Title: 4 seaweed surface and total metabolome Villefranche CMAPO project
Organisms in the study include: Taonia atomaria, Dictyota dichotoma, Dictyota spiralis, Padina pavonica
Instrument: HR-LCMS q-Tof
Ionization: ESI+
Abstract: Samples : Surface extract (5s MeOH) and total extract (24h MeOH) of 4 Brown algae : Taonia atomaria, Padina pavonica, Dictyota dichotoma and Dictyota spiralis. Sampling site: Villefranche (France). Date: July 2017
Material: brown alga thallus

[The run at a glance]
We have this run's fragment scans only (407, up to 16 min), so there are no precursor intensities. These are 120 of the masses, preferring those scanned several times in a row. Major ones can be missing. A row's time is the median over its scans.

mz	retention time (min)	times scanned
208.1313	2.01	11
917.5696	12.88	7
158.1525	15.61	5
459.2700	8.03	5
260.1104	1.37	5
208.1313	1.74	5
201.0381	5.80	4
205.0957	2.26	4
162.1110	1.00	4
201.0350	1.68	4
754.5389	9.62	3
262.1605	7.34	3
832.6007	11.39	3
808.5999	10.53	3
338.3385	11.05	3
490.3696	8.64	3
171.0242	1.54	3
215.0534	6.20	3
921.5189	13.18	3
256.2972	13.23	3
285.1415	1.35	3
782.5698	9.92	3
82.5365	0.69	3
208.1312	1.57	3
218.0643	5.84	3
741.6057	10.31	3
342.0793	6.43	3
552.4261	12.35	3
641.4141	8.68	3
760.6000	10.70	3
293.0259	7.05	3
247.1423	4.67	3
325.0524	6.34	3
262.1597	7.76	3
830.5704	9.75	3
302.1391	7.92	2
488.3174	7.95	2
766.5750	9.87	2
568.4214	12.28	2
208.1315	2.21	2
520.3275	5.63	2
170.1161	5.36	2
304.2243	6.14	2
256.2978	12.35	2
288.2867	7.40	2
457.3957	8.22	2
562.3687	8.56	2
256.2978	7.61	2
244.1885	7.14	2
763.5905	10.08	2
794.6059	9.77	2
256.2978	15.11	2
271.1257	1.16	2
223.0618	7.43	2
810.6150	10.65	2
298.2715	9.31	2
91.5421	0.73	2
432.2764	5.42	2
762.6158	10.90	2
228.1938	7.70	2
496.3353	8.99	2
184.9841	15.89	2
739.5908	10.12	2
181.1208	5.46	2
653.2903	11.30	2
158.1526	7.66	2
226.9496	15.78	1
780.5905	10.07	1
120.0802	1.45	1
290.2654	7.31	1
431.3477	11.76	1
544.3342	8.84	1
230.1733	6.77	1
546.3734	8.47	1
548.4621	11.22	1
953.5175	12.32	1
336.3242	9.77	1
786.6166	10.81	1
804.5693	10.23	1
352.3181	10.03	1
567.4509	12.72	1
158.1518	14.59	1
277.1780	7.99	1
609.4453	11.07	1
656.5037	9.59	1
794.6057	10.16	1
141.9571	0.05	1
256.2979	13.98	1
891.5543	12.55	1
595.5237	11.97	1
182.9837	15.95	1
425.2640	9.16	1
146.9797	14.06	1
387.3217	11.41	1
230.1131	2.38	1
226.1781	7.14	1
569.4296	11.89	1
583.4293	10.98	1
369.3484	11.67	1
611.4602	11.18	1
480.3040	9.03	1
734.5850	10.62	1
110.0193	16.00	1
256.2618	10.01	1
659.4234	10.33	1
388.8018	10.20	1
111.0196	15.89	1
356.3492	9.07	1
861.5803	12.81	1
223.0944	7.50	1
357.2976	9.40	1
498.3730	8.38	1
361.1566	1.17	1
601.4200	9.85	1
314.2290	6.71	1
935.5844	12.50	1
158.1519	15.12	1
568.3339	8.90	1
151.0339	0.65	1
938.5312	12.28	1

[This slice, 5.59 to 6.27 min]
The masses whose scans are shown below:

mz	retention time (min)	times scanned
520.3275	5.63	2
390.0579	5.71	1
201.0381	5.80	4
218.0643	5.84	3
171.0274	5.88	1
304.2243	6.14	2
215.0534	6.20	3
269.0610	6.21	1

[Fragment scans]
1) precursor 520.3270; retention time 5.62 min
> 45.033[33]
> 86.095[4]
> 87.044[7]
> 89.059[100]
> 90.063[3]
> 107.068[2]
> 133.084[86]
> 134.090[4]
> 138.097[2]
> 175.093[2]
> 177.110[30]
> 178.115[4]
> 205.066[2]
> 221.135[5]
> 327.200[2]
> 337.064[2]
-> undecaethylene glycol, OCCOCCOCCOCCOCCOCCOCCOCCOCCOCCOCCO; C22H46O12, [M+NH4]+. No standard was run. Likely class: Organooxygen compounds.
Fragment ions:
45.033 C2H5O+
87.044 C4H7O2+
89.059 C4H9O2+ (piece *CCOCCO)
133.084 C6H13O3+ (piece *CCOCCOCCO)
Possible structures for C22H46O12 [M+NH4]+ (probability):
undecaethylene glycol, OCCOCCOCCOCCOCCOCCOCCOCCOCCOCCOCCO, p=92%
none of these, p=8%

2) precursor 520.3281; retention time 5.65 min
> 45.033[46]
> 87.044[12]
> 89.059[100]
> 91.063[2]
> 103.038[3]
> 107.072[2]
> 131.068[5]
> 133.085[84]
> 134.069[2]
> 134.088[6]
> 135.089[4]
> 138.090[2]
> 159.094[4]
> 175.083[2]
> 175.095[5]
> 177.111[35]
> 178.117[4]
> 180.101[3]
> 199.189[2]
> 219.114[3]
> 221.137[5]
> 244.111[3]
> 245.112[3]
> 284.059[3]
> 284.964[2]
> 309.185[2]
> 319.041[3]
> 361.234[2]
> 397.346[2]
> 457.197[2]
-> Level 3: C22H46O12 | [M+NH4]+ | undecaethylene glycol or isomer | OCCOCCOCCOCCOCCOCCOCCOCCOCCOCCOCCO.
Fragment ions:
87.044 C4H7O2+
89.059 C4H9O2+
133.085 C6H13O3+
175.095 C8H15O4+
177.111 C8H17O4+
221.137 C10H21O5+

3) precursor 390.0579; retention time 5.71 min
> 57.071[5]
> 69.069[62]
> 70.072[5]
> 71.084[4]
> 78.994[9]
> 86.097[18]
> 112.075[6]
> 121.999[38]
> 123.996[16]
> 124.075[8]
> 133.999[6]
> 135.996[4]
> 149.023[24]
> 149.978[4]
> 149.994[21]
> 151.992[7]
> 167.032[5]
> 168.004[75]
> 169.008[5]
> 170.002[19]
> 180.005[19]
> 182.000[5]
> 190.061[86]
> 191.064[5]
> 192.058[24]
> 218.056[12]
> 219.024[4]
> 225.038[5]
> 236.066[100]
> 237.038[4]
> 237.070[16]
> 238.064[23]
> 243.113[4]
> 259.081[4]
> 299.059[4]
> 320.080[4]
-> Candidate ion formulas, none certain: C16H17NNaO7S+, score 0.15. By mass alone: 86.097 C5H12N+, 69.069 C5H9+.

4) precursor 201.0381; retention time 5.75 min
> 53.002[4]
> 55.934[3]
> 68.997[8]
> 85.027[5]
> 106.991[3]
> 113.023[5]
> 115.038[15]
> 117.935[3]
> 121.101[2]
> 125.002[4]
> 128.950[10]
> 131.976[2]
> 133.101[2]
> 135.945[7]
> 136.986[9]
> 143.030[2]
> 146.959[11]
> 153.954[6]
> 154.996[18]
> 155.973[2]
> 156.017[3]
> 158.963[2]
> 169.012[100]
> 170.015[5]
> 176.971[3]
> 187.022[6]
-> Likely formula C8H8O6 ([M+H]+, ion C8H9O6+).
Fragment ions:
68.997 C3HO2+
85.027 C4H5O2+
113.023 C5H5O3+ loss of C3H4O3
115.038 C5H7O3+ loss of C3H2O3
169.012 C7H5O5+ loss of CH4O
187.022 C7H7O6+ loss of CH2
Possible structures for C8H8O6 [M+H]+ (probability):
COC(=O)c1cc(O)c(C(=O)OC)o1 (in silico), p=4%
COC(=O)c1occ(O)c1C(=O)OC (in silico), p=3%
COC(=O)c1cc(O)oc1C(=O)OC (in silico), p=3%
none of these, p=90%

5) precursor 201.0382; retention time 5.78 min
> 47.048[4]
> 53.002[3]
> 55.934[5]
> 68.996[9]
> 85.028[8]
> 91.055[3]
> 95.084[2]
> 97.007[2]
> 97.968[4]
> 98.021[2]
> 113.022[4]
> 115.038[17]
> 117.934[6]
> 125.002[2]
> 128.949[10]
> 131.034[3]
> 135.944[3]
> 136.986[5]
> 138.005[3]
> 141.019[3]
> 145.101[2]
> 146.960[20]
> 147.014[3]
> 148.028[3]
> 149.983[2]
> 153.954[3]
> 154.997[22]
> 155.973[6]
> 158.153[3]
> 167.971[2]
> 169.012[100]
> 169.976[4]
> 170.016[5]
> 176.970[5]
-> Likely formula C8H8O6 ([M+H]+, ion C8H9O6+).
Fragment ions:
68.996 C3HO2+
85.028 C4H5O2+
113.022 C5H5O3+ loss of C3H4O3
115.038 C5H7O3+ loss of C3H2O3
169.012 C7H5O5+ loss of CH4O
Possible structures for C8H8O6 [M+H]+ (probability):
COC(=O)c1cc(O)c(C(=O)OC)o1 (in silico), p=4%
COC(=O)c1occ(O)c1C(=O)OC (in silico), p=3%
COC(=O)c1cc(O)oc1C(=O)OC (in silico), p=3%
none of these, p=90%

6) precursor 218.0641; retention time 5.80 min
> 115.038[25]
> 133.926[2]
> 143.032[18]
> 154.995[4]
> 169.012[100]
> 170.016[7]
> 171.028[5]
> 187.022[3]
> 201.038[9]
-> Appears at about the same time as scan 4, and the two masses fit one molecule, C8H8O6, as [M+H]+ there and [M+NH4]+ here. That would make the ion C8H12NO6+.
Fragment ions:
115.038 C5H7O3+
143.032 C6H7O4+ loss of C2H5NO2
169.012 C7H5O5+
171.028 C7H7O5+ loss of CH5NO
201.038 C8H9O6+ loss of NH3

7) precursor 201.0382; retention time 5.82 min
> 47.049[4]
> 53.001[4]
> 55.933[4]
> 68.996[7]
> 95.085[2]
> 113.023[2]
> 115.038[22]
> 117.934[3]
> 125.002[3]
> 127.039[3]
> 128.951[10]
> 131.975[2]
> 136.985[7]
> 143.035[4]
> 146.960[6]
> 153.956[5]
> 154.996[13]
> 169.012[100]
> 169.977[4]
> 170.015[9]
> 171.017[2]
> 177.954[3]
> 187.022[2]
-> Likely formula C8H8O6 ([M+H]+, ion C8H9O6+).
Fragment ions:
68.996 C3HO2+
115.038 C5H7O3+ loss of C3H2O3
169.012 C7H5O5+ loss of CH4O
Possible structures for C8H8O6 [M+H]+ (probability):
COC(=O)c1cc(O)c(C(=O)OC)o1 (in silico), p=4%
COC(=O)c1occ(O)c1C(=O)OC (in silico), p=3%
COC(=O)c1cc(O)oc1C(=O)OC (in silico), p=3%
none of these, p=90%

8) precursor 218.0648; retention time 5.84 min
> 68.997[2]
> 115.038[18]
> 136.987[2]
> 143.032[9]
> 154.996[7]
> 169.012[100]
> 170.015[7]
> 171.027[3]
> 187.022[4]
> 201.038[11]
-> Elutes with scan 4, and the two masses fit one molecule, C8H8O6, as [M+H]+ there and [M+NH4]+ here. So this ion is probably C8H12NO6+.
Fragment ions:
115.038 C5H7O3+
143.032 C6H7O4+ loss of C2H5NO2
169.012 C7H5O5+
201.038 C8H9O6+ loss of NH3

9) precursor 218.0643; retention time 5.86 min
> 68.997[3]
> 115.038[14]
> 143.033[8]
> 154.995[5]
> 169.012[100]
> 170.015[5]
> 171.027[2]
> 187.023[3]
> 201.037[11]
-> Comes out with scan 4, and the two masses fit one molecule, C8H8O6, as [M+H]+ there and [M+NH4]+ here. So this ion is probably C8H12NO6+.
Fragment ions:
115.038 C5H7O3+
143.033 C6H7O4+ loss of C2H5NO2
169.012 C7H5O5+
201.037 C8H9O6+ loss of NH3

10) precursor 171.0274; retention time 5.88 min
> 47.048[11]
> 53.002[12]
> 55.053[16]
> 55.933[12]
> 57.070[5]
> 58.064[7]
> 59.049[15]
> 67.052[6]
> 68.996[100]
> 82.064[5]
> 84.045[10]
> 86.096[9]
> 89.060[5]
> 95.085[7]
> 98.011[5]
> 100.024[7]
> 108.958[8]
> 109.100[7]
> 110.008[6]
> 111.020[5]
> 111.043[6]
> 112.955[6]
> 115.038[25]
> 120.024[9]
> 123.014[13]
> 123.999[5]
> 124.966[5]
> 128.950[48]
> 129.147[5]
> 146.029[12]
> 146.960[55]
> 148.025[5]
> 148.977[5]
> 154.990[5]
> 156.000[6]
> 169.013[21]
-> Likely formula C7H6O5 ([M+H]+, ion C7H7O5+).

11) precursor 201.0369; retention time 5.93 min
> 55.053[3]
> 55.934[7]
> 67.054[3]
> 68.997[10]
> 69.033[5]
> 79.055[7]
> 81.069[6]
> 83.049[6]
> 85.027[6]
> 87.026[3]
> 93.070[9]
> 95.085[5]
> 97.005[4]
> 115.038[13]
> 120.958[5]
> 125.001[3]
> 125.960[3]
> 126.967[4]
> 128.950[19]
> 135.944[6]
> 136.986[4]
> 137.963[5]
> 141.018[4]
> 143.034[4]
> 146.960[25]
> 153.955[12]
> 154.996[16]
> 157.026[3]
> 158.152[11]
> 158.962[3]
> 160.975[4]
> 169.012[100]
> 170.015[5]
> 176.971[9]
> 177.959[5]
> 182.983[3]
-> Likely formula C8H8O6 ([M+H]+, ion C8H9O6+). This scan alone may not settle the call.
Fragment ions:
68.997 C3HO2+
69.033 C4H5O+
83.049 C5H7O+
85.027 C4H5O2+
115.038 C5H7O3+ loss of C3H2O3
169.012 C7H5O5+ loss of CH4O

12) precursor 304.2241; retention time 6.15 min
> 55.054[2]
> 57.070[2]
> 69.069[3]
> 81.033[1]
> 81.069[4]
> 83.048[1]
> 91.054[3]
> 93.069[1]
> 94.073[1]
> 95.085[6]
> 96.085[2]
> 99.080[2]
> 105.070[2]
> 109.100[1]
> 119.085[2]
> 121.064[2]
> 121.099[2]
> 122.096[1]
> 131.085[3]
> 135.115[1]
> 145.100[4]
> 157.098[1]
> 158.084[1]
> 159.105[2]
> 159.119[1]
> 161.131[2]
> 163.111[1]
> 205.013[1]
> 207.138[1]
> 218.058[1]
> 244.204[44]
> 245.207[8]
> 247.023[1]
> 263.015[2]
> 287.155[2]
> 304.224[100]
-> Tentative composition C19H30NO2+.
Fragment ions:
55.054 C4H7+
57.070 C4H9+
69.069 C5H9+
81.069 C6H9+
91.054 C7H7+
95.085 C7H11+
99.080 C6H11O+
105.070 C8H9+
119.085 C9H11+
131.085 C10H11+
145.100 C11H13+
161.131 C12H17+
244.204 C17H26N+ loss of C2H4O2
304.224 C19H30NO2+ (precursor)

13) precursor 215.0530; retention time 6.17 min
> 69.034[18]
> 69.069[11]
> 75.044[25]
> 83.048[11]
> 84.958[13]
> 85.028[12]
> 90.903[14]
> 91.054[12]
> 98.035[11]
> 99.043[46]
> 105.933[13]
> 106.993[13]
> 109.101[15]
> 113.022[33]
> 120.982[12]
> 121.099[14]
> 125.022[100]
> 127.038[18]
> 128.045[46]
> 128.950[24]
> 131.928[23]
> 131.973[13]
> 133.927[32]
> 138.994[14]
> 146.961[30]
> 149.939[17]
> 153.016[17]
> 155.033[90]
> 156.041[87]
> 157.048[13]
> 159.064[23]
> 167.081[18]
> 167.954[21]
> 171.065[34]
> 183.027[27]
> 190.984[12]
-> Likely formula C9H10O6 ([M+H]+, ion C9H11O6+).
Fragment ions:
69.034 C4H5O+
69.069 C5H9+
75.044 C3H7O2+
83.048 C5H7O+
85.028 C4H5O2+
91.054 C7H7+
99.043 C5H7O2+
113.022 C5H5O3+
125.022 C6H5O3+ loss of C3H6O3
127.038 C6H7O3+ loss of C3H4O3
155.033 C7H7O4+ loss of C2H4O2
156.041 C7H8O4+•
157.048 C7H9O4+ loss of C2H2O2
159.064 C7H11O4+ loss of C2O2
171.065 C8H11O4+ loss of CO2
183.027 C8H7O5+ loss of CH4O

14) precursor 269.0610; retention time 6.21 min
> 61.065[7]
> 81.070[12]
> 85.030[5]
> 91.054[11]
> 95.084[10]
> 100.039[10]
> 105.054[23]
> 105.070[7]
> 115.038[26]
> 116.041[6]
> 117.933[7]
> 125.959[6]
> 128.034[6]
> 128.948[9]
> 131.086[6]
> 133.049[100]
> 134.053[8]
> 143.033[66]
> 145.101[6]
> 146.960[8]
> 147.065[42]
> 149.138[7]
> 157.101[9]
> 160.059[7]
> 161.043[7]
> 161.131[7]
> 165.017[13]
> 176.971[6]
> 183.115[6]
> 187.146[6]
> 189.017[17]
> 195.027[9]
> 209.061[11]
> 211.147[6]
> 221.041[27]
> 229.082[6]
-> Candidate ion formulas, none certain: C10H14NaO7+, score 0.39. By mass alone: 115.038 C5H7O3+, 105.070 C8H9+, 105.054 C4H9O3+, 100.039 C4H6NO2+, 91.054 C7H7+, 81.070 C6H9+, 61.065 C3H9O+.

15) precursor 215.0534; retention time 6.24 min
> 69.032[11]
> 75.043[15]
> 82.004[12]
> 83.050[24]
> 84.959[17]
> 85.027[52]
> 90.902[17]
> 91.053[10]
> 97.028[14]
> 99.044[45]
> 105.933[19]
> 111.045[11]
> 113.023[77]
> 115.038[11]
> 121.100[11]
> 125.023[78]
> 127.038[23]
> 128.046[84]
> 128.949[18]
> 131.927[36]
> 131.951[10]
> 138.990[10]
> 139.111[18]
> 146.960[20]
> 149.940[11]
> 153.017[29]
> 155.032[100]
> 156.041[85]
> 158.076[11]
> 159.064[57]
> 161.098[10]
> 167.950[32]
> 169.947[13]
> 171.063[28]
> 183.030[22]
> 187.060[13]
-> Likely formula C9H10O6 ([M+H]+, ion C9H11O6+).
Fragment ions:
69.032 C4H5O+
75.043 C3H7O2+
82.004 C4H2O2+•
85.027 C4H5O2+
91.053 C7H7+
97.028 C5H5O2+
99.044 C5H7O2+
113.023 C5H5O3+
115.038 C5H7O3+
125.023 C6H5O3+ loss of C3H6O3
127.038 C6H7O3+ loss of C3H4O3
153.017 C7H5O4+ loss of C2H6O2
155.032 C7H7O4+ loss of C2H4O2
156.041 C7H8O4+•
159.064 C7H11O4+ loss of C2O2
171.063 C8H11O4+ loss of CO2

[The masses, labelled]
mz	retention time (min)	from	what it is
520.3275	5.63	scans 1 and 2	undecaethylene glycol, C22H46O12 [M+NH4]+, usually a lab contaminant
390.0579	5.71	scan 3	unknown
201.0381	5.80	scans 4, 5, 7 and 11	probably C8H8O6 [M+H]+
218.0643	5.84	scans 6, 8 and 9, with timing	probably [M+NH4]+ of the molecule that gives 201.0381 (C8H8O6)
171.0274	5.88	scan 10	probably C7H6O5 [M+H]+
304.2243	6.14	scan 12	tentatively C19H30NO2+
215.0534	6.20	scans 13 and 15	probably C9H10O6 [M+H]+
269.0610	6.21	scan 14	unknown

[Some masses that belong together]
- At 5.80 min, 2 masses probably come from one molecule, C8H8O6: 201.0381 [M+H]+ and 218.0643 [M+NH4]+.